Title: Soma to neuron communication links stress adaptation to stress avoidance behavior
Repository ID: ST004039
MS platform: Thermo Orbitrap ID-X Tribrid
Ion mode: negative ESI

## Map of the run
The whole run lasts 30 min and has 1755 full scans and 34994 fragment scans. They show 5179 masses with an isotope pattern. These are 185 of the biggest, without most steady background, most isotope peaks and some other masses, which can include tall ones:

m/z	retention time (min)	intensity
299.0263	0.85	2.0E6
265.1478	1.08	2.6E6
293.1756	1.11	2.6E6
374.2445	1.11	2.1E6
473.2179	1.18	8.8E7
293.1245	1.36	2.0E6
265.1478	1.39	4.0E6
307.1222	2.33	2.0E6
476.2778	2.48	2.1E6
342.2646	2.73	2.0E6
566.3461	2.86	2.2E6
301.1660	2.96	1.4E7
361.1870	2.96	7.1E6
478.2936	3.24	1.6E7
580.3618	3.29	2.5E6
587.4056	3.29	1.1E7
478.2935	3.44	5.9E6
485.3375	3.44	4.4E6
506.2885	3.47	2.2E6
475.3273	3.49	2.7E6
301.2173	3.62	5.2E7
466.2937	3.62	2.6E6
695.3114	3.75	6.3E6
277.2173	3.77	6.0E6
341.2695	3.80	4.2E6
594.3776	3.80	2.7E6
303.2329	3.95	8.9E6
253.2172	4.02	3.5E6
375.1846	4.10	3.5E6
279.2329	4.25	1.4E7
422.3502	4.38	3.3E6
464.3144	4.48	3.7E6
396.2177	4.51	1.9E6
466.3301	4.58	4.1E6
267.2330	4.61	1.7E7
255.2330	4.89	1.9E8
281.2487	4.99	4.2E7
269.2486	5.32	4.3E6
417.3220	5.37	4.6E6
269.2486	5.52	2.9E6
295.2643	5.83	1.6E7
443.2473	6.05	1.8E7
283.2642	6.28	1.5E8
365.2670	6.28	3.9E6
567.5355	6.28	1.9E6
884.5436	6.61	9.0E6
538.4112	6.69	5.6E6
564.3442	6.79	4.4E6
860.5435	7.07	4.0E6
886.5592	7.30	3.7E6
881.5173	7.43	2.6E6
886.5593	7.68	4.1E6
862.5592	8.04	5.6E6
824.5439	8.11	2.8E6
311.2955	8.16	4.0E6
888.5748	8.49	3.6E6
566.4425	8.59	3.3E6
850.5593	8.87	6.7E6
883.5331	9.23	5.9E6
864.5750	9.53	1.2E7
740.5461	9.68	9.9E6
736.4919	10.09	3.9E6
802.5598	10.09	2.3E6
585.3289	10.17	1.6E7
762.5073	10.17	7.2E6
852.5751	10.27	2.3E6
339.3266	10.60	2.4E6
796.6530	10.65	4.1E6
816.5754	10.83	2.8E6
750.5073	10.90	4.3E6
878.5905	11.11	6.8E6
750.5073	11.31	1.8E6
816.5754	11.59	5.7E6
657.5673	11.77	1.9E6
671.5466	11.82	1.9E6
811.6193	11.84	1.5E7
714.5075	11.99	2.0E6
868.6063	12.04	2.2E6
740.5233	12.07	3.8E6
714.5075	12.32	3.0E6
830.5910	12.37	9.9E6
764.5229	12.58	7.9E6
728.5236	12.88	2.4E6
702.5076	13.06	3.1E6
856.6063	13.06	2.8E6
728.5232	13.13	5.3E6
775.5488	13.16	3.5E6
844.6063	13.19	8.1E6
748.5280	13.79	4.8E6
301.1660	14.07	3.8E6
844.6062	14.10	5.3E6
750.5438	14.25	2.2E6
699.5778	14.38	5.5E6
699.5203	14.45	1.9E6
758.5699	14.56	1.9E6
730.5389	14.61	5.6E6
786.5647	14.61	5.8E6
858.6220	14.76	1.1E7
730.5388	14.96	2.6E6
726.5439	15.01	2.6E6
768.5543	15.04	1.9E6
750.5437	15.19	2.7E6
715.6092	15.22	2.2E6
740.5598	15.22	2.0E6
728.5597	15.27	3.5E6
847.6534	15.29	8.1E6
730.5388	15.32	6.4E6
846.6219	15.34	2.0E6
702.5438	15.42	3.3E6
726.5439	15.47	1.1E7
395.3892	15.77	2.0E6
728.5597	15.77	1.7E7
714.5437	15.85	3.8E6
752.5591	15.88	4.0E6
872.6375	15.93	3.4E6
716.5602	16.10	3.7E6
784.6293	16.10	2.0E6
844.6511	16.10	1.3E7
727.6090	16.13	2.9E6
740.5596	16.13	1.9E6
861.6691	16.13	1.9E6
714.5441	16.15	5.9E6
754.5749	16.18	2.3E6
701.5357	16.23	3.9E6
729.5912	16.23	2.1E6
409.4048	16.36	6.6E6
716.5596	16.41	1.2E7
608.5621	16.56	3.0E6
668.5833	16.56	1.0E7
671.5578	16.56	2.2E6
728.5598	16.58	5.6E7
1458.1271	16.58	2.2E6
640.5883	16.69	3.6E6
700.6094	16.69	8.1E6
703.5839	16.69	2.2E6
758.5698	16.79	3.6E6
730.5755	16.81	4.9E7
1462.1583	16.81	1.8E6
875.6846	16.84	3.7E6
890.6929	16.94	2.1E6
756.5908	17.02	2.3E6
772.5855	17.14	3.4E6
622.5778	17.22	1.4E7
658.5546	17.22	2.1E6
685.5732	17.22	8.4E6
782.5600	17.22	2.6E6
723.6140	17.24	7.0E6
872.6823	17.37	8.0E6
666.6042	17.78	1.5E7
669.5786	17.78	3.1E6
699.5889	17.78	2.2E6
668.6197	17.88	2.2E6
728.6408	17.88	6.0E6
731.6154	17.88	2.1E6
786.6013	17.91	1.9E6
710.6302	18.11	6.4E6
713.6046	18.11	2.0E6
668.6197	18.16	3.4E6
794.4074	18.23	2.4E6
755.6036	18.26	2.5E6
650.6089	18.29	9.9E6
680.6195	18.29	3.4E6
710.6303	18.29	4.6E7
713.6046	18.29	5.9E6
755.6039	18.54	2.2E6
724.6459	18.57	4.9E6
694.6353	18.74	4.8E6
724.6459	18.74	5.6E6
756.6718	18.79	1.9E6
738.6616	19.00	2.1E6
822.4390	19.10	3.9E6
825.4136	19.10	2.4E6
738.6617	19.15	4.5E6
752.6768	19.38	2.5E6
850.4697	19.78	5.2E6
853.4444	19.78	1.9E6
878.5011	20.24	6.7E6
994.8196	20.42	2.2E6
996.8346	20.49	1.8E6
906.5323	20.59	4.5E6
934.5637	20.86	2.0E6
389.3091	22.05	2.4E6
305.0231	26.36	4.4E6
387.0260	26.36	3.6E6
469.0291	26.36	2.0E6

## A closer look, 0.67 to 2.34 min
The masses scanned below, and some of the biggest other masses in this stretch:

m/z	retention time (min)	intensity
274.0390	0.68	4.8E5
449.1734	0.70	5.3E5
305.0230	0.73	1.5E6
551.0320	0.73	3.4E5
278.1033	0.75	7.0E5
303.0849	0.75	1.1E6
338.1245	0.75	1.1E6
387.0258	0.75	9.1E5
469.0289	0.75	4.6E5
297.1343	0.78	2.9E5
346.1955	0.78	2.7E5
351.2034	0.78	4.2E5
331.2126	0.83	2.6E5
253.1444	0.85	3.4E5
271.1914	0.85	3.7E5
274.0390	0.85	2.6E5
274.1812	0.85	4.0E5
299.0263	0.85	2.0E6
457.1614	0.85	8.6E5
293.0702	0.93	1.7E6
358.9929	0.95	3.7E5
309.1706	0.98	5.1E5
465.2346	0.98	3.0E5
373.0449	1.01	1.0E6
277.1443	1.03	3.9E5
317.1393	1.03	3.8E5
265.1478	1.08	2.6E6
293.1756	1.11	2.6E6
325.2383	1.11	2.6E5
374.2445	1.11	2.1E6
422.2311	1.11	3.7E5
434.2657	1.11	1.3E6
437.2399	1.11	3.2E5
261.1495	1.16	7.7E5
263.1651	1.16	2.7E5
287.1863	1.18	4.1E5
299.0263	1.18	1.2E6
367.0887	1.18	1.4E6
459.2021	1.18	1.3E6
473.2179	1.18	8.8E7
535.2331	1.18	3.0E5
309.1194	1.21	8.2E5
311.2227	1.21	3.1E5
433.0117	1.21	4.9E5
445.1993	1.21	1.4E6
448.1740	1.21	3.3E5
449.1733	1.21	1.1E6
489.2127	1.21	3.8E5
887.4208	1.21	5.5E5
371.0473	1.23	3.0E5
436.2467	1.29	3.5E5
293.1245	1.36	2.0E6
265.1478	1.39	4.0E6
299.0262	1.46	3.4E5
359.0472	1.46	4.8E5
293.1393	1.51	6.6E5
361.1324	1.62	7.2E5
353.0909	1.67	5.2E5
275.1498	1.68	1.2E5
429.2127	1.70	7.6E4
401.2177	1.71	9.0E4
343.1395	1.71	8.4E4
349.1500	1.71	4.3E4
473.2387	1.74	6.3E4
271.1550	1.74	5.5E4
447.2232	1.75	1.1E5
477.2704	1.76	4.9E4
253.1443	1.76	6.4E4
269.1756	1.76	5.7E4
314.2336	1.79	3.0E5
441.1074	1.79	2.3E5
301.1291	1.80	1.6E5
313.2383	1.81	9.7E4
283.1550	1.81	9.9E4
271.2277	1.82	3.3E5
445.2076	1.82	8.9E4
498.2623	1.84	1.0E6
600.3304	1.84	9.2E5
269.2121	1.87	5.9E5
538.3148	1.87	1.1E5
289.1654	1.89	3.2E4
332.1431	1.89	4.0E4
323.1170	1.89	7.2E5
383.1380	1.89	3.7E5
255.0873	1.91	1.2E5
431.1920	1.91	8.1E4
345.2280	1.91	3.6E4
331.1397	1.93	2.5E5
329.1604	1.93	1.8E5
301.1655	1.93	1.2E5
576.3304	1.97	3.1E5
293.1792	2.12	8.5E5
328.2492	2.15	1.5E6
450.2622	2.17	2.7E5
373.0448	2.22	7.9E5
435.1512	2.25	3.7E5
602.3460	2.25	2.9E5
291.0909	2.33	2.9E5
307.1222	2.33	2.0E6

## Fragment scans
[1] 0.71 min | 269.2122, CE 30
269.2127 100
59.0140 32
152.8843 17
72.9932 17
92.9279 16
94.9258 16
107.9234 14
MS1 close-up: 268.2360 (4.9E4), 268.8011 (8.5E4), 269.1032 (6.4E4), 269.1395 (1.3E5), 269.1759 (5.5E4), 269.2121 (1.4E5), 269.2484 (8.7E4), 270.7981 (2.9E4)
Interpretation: Best ion formula, uncertain: C16H29O3-. This scan alone may not settle the call. The spectrum may be mixed.

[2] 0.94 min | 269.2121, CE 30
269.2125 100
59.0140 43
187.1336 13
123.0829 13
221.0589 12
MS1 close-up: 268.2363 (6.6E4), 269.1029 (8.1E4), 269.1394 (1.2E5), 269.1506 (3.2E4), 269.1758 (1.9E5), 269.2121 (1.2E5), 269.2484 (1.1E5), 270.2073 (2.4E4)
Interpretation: The ion is C16H29O3-.
Annotated peaks: 59.0140 C2H3O2-; 187.1336 C10H19O3- (loss of C6H10); 269.2125 precursor

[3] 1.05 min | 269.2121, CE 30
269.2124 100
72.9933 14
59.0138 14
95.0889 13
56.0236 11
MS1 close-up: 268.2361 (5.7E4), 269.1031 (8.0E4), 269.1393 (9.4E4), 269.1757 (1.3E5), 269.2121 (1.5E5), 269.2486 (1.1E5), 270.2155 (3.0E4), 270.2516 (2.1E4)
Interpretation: Best ion formula, uncertain: C16H29O3-. The spectrum may be mixed.
Annotated peaks: 59.0138 C2H3O2-; 72.9933 C2HO3-; 269.2124 precursor

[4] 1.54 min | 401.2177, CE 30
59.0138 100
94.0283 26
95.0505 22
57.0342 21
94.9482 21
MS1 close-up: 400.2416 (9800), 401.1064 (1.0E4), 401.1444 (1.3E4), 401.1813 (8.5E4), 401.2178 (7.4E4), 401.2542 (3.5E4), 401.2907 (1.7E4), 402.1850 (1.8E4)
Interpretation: The ion is C20H33O8-.
Annotated peaks: 57.0342 C3H5O-; 59.0138 C2H3O2-; 95.0505 C6H7O-

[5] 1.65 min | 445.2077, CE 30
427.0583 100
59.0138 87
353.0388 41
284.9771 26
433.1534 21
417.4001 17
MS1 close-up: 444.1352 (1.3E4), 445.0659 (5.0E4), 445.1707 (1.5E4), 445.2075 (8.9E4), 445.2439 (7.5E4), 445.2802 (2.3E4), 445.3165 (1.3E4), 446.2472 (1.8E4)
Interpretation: Likely metal adduct ion. The spectrum may be mixed.

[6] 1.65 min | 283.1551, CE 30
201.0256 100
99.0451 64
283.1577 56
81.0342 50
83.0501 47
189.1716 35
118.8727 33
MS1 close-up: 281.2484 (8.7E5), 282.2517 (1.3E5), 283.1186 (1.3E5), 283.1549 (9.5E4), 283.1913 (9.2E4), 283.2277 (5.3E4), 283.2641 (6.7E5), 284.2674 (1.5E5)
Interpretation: The ion is C15H23O5-. This scan alone may not settle the call. The spectrum may be mixed.

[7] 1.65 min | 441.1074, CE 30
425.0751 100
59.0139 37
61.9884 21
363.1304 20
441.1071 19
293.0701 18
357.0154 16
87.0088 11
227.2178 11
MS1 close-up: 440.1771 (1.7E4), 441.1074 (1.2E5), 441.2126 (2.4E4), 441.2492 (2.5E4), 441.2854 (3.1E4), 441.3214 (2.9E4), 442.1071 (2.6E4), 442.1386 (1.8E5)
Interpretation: Ranked ion formulas (unconfirmed): C16H25O12S-, score 0.26. The spectrum may be mixed.

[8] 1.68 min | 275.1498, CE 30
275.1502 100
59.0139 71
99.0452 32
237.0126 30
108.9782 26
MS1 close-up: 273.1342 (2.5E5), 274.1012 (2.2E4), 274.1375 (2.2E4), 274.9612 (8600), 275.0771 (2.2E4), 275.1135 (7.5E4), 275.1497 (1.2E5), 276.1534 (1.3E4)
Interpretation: The ion is C13H23O6-.
Annotated peaks: 59.0139 C2H3O2-; 99.0452 C5H7O2-; 275.1502 precursor

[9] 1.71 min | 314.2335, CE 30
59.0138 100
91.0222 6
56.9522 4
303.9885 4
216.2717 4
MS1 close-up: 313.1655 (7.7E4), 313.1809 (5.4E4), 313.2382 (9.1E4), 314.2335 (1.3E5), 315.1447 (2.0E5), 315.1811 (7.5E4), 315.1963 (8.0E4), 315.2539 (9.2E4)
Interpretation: The ion is C17H32NO4-.
Annotated peaks: 59.0138 C2H3O2-

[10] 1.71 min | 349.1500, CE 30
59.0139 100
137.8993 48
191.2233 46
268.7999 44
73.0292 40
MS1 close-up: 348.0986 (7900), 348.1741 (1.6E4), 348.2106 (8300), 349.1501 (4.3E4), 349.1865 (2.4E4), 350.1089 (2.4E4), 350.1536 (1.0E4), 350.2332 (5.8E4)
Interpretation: Best ion formula, uncertain: C15H25O9-.
Annotated peaks: 59.0139 C2H3O2-; 73.0292 C3H5O2-

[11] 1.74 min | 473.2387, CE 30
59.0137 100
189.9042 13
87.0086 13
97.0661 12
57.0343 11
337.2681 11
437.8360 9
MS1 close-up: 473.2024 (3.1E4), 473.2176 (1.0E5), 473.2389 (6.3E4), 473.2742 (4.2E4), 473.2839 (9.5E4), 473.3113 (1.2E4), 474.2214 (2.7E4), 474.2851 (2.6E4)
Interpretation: Best ion formula, uncertain: C23H37O10-. This ion alone may not settle the call. The spectrum may be mixed.
Annotated peaks: 57.0343 C3H5O-; 59.0137 C2H3O2-; 87.0086 C3H3O3-; 97.0661 C6H9O-

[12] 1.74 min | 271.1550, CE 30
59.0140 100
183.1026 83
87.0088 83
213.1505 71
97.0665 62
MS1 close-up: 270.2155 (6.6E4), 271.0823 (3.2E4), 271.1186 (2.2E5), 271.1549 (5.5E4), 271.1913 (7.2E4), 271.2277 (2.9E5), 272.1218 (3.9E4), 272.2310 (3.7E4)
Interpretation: The ion is C14H23O5-.
Annotated peaks: 59.0140 C2H3O2-; 87.0088 C3H3O3-; 97.0665 C6H9O-; 183.1026 C10H15O3- (loss of C4H8O2); 213.1505 C12H21O3- (loss of C2H2O2)

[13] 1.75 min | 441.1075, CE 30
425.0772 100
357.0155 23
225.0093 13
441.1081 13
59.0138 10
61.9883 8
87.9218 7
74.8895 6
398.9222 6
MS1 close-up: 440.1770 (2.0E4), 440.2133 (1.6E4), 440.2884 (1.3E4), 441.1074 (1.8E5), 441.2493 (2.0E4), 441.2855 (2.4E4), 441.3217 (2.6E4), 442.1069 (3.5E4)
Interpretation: Ranked ion formulas (unconfirmed): C17H21N4O8S-, score 0.12.

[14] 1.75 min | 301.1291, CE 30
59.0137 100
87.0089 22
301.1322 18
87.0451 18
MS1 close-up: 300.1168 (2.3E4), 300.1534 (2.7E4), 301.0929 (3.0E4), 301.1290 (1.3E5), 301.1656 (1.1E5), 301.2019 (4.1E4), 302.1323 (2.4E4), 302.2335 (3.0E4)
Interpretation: Best ion formula, uncertain: C14H21O7-. The spectrum may be mixed.
Annotated peaks: 59.0137 C2H3O2-; 87.0089 C3H3O3-; 87.0451 C4H7O2-; 301.1322 precursor

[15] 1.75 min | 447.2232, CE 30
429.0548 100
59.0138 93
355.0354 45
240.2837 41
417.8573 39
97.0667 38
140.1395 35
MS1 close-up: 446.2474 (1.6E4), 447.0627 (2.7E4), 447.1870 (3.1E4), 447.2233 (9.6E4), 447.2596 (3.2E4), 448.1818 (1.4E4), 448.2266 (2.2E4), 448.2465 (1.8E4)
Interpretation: Best ion formula, uncertain: C21H35O10-. Some main peaks are unassigned, so the spectrum may be mixed.

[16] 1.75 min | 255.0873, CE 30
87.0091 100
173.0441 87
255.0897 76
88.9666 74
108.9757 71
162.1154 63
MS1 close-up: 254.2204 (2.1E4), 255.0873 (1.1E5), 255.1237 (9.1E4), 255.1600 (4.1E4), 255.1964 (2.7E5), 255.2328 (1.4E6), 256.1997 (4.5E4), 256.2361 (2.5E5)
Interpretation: Best ion formula, uncertain: C12H15O6-. This scan alone may not settle the call. The spectrum may be mixed.

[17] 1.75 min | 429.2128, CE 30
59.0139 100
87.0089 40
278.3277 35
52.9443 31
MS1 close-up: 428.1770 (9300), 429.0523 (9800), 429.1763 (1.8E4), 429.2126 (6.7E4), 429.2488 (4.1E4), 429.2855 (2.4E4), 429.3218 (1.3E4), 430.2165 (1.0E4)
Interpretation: Best ion formula, uncertain: C21H33O9-. This scan alone may not settle the call. The spectrum may be mixed.
Annotated peaks: 59.0139 C2H3O2-; 87.0089 C3H3O3-

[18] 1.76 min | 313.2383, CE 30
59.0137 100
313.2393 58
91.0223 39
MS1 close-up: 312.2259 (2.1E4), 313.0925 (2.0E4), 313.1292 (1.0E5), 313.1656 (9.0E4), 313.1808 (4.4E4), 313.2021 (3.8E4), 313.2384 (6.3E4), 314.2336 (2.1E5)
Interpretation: The ion is C18H33O4-. This scan alone may not settle the call. The spectrum may be mixed.
Annotated peaks: 59.0137 C2H3O2-; 313.2393 precursor

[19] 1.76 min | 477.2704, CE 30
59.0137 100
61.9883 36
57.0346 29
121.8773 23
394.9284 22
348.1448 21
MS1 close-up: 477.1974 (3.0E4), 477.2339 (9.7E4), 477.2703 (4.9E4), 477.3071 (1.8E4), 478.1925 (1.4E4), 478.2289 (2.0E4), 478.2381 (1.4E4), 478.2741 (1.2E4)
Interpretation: Best ion formula, uncertain: C23H41O10-. This ion alone may not settle the call. The spectrum may be mixed.
Annotated peaks: 57.0346 C3H5O-; 59.0137 C2H3O2-

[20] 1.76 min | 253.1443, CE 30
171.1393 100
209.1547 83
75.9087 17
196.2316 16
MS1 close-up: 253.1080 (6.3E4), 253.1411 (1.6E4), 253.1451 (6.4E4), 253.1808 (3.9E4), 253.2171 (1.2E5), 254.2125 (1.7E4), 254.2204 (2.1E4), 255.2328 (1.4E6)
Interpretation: C14H21O4-; most likely C14H22O4 as [M-H]-. No structure assigned. The spectrum may be mixed.
Ranked candidates for C14H22O4 [M-H]-: C=C1C(=O)OC(CCCCCCCC)C1C(=O)O (26%); 4-methyl-2-octyl-5-oxo-2H-furan-3-carboxylic acid, CCCCCCCCC1OC(=O)C(C)=C1C(=O)O (5%); not listed (69%)
Annotated peaks: 171.1393 C10H19O2- (loss of C4H2O2); 209.1547 C13H21O2- (loss of CO2)

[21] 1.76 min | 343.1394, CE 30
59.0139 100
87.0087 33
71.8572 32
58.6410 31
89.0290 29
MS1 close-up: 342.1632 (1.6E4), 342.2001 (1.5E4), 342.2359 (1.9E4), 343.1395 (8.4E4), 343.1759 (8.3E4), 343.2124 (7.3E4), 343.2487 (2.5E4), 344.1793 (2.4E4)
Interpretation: Best ion formula, uncertain: C16H23O8-. The spectrum may be mixed.
Annotated peaks: 59.0139 C2H3O2-; 87.0087 C3H3O3-

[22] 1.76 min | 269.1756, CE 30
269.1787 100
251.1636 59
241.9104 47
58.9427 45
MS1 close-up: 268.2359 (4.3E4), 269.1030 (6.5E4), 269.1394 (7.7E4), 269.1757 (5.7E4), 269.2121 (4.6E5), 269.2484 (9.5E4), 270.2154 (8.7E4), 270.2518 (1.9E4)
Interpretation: Best ion formula, uncertain: C15H25O4-. The spectrum may be mixed.

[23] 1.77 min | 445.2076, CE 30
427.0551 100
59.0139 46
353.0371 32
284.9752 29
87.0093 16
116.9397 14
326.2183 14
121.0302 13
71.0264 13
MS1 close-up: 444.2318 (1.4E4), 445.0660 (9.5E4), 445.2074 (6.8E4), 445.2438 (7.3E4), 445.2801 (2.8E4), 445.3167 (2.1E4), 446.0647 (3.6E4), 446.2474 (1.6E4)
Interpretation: Likely metal adduct ion. The spectrum may be mixed.

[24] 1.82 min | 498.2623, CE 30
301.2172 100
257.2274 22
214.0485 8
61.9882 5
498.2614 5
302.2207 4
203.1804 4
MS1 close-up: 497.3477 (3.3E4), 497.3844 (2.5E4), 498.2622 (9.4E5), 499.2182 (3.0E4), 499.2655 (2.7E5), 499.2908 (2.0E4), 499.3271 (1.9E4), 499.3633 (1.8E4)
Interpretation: Lipid: LPE 20:5 (C25H42NO7P, [M-H]-).
Annotated peaks: 203.1804 C15H23-; 214.0485 C5H13NO6P-; 257.2274 C19H29-; 301.2172 C20H29O2-; 498.2614 precursor

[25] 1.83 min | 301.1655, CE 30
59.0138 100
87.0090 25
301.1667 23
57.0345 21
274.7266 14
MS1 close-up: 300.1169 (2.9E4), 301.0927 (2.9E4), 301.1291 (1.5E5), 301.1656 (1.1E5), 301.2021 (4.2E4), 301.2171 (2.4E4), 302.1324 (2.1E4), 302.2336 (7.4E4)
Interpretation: The ion is C15H25O6-.
Annotated peaks: 57.0345 C3H5O-; 59.0138 C2H3O2-; 87.0090 C3H3O3-; 301.1667 precursor

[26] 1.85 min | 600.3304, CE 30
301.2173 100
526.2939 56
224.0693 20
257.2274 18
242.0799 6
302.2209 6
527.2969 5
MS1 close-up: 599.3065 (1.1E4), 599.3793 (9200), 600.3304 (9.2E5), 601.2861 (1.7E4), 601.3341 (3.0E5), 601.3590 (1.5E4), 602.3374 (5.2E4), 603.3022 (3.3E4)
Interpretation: Tentatively the lipid LPC 20:5 (C28H48NO7P, [M+CH3COO]-).
Annotated peaks: 224.0693 C7H15NO5P-; 242.0799 C7H17NO6P-; 257.2274 C19H29-; 301.2173 C20H29O2-; 526.2939 C27H45NO7P- (loss of C3H6O2)

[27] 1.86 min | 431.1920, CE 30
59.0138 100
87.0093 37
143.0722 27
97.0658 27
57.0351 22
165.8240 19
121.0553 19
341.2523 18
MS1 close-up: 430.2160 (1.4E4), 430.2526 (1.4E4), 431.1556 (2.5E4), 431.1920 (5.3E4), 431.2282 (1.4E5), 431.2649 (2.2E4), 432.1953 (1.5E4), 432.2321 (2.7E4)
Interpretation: The ion is C20H31O10-.
Annotated peaks: 57.0351 C3H5O-; 59.0138 C2H3O2-; 87.0093 C3H3O3-; 97.0658 C6H9O-; 143.0722 C7H11O3-

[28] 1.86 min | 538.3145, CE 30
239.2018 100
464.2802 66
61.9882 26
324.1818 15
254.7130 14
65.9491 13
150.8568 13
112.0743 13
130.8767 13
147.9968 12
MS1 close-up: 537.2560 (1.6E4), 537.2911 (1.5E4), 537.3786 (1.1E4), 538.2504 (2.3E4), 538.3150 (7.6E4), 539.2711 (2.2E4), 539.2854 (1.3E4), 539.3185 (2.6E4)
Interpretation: The ion is C25H49NO9P-. This scan alone may not settle the call.

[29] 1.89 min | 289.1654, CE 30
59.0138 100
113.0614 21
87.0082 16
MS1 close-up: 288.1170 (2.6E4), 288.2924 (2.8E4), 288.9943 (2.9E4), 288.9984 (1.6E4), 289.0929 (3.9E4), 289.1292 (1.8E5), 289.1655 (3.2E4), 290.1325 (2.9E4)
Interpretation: The ion is C14H25O6-.
Annotated peaks: 59.0138 C2H3O2-; 87.0082 C3H3O3-; 113.0614 C6H9O2-

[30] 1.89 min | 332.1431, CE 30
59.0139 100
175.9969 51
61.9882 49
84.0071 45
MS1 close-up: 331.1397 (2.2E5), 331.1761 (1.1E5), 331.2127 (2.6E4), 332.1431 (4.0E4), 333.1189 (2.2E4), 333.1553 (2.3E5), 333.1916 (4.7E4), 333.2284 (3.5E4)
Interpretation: The ion is C15H23O8-. What was isolated is the M+1 isotope of that ion.

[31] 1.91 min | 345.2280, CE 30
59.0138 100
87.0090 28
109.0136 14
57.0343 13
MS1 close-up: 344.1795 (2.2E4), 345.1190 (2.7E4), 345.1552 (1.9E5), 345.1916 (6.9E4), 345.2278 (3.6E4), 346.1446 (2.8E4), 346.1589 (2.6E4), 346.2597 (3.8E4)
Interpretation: The ion is C18H33O6-.
Annotated peaks: 57.0343 C3H5O-; 59.0138 C2H3O2-; 87.0090 C3H3O3-; 109.0136 C2H5O5-

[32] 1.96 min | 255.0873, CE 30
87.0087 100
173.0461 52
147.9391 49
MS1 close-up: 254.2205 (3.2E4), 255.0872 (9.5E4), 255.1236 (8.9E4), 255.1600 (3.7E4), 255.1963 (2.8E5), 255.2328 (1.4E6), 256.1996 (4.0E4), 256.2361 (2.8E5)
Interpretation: The ion is C12H15O6-.
Annotated peaks: 87.0087 C3H3O3-; 173.0461 C7H9O5- (loss of C5H6O)

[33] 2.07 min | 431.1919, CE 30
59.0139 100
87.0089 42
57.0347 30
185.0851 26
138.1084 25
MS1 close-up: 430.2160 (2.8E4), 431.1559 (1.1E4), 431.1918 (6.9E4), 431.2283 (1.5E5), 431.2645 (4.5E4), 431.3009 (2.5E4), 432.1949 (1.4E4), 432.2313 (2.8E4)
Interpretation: The ion is C20H31O10-.
Annotated peaks: 57.0347 C3H5O-; 59.0139 C2H3O2-; 87.0089 C3H3O3-

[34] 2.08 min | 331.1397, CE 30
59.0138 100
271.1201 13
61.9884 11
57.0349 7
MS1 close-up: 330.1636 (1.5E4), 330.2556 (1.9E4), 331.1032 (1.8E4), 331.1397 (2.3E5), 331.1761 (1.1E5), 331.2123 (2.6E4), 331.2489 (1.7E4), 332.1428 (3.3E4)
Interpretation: The ion is C15H23O8-.
Annotated peaks: 57.0349 C3H5O-; 59.0138 C2H3O2-

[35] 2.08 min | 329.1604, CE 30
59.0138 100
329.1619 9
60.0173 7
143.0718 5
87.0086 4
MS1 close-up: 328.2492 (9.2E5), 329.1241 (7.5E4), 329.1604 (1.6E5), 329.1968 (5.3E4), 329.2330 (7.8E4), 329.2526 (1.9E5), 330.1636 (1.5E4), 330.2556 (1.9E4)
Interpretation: The ion is C16H25O7-. This ion alone may not settle the call.
Annotated peaks: 59.0138 C2H3O2-; 87.0086 C3H3O3-; 143.0718 C7H11O3-; 329.1619 precursor

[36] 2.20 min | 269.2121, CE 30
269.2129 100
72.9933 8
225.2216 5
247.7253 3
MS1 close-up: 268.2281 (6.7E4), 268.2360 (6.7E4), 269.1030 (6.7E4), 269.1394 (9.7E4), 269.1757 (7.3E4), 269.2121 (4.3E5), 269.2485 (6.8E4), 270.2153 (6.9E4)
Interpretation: The ion is C16H29O3-.
Annotated peaks: 72.9933 C2HO3-; 225.2216 C15H29O- (loss of CO2); 269.2129 precursor

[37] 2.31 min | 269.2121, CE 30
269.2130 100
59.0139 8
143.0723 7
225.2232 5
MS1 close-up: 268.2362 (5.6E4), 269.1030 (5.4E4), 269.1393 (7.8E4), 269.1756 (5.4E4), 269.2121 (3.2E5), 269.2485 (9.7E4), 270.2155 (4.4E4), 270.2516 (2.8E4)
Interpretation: The ion is C16H29O3-.
Annotated peaks: 59.0139 C2H3O2-; 143.0723 C7H11O3-; 225.2232 C15H29O- (loss of CO2); 269.2130 precursor

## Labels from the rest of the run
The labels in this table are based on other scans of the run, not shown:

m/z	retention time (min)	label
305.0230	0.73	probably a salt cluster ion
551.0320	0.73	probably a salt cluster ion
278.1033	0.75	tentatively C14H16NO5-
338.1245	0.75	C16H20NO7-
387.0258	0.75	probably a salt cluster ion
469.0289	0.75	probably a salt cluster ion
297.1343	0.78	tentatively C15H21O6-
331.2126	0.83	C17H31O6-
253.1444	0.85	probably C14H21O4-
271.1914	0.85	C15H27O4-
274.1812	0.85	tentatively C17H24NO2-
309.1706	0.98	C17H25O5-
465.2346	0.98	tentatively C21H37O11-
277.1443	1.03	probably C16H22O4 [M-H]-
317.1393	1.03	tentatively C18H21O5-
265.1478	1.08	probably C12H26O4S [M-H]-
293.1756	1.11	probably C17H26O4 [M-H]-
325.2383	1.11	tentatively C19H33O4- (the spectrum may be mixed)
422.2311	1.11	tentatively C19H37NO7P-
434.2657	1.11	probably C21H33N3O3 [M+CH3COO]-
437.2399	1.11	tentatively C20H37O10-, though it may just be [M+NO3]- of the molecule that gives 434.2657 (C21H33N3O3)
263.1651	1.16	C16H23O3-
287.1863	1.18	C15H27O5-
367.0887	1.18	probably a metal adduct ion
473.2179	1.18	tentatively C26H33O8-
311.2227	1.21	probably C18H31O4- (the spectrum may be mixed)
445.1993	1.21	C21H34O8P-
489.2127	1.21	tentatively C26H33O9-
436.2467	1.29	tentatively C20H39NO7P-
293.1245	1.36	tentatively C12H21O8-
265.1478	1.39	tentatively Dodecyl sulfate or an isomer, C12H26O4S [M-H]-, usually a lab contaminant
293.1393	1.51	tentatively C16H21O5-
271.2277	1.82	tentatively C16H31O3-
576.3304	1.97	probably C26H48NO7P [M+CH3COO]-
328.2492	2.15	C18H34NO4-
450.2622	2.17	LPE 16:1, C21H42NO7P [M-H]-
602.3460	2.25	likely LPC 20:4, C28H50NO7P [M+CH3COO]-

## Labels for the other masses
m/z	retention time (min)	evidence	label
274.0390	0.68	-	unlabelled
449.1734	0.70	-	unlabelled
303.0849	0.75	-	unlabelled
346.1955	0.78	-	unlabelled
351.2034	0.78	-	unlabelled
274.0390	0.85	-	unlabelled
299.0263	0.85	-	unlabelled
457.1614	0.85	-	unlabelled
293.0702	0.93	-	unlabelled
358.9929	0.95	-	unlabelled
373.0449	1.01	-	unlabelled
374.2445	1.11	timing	probably [M-H]- of the molecule that gives 434.2657 (C21H33N3O3)
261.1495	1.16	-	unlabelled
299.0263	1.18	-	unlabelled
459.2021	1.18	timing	probably [M+HCOO]- of the molecule that gives 473.2179 (tentatively C24H30O6)
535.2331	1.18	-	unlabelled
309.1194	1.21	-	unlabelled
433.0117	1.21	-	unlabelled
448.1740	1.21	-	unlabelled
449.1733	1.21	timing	probably [M+Cl]- of the molecule that gives 473.2179 (tentatively C24H30O6)
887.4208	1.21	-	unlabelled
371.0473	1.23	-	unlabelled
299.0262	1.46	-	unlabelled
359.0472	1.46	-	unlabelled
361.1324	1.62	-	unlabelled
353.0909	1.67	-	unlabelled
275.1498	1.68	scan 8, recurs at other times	C13H23O6- (perhaps background, or a peak's tail)
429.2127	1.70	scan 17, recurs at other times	tentatively C21H33O9- (the spectrum may be mixed) (perhaps background, or a peak's tail)
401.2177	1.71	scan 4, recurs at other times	C20H33O8- (perhaps background, or a peak's tail)
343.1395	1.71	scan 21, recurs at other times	tentatively C16H23O8- (the spectrum may be mixed) (perhaps background, or a peak's tail)
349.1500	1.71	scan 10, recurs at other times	tentatively C15H25O9- (perhaps background, or a peak's tail)
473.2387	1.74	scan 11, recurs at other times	tentatively C23H37O10- (the spectrum may be mixed) (perhaps background, or a peak's tail)
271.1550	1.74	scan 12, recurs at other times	C14H23O5- (perhaps background, or a peak's tail)
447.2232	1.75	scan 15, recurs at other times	tentatively C21H35O10- (the spectrum may be mixed) (perhaps background, or a peak's tail)
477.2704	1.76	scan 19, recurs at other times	tentatively C23H41O10- (the spectrum may be mixed) (perhaps background, or a peak's tail)
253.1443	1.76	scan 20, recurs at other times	probably C14H22O4 [M-H]- (the spectrum may be mixed) (perhaps background, or a peak's tail)
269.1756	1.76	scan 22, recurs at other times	tentatively C15H25O4- (the spectrum may be mixed) (perhaps background, or a peak's tail)
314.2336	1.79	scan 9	C17H32NO4-
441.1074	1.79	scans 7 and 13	unlabelled
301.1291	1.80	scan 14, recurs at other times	tentatively C14H21O7- (the spectrum may be mixed) (perhaps background, or a peak's tail)
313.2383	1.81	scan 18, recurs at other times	probably C18H33O4- (the spectrum may be mixed) (perhaps background, or a peak's tail)
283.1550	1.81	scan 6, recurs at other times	probably C15H23O5- (the spectrum may be mixed) (perhaps background, or a peak's tail)
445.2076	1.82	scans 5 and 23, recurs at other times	probably a metal adduct ion (perhaps background, or a peak's tail)
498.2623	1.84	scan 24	LPE 20:5, C25H42NO7P [M-H]-
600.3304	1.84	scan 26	tentatively LPC 20:5, C28H48NO7P [M+CH3COO]-
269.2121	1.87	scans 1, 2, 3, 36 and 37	tentatively C16H29O3- (the spectrum may be mixed)
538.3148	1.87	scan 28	probably C25H49NO9P-
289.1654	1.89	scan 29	C14H25O6-
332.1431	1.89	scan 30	perhaps an isotope peak of C15H23O8-
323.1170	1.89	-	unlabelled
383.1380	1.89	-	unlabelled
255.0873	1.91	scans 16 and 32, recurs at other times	tentatively C12H15O6- (the spectrum may be mixed) (perhaps background, or a peak's tail)
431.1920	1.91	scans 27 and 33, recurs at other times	C20H31O10- (perhaps background, or a peak's tail)
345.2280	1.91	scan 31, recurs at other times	C18H33O6- (perhaps background, or a peak's tail)
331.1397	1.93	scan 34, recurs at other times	C15H23O8- (perhaps background, or a peak's tail)
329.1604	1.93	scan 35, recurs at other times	probably C16H25O7- (perhaps background, or a peak's tail)
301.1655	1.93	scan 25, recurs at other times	C15H25O6- (perhaps background, or a peak's tail)
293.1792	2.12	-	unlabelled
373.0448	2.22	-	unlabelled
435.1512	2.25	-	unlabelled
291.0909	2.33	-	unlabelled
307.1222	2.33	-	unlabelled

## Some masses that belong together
- At 1.11 min, 2 masses probably come from one molecule, C21H33N3O3: 434.2657 [M+CH3COO]- and 374.2445 [M-H]-.
- At 1.18 min, 3 masses probably come from one molecule, C24H30O6: 473.2179 [M+CH3COO]-, 459.2021 [M+HCOO]- and 449.1733 [M+Cl]-.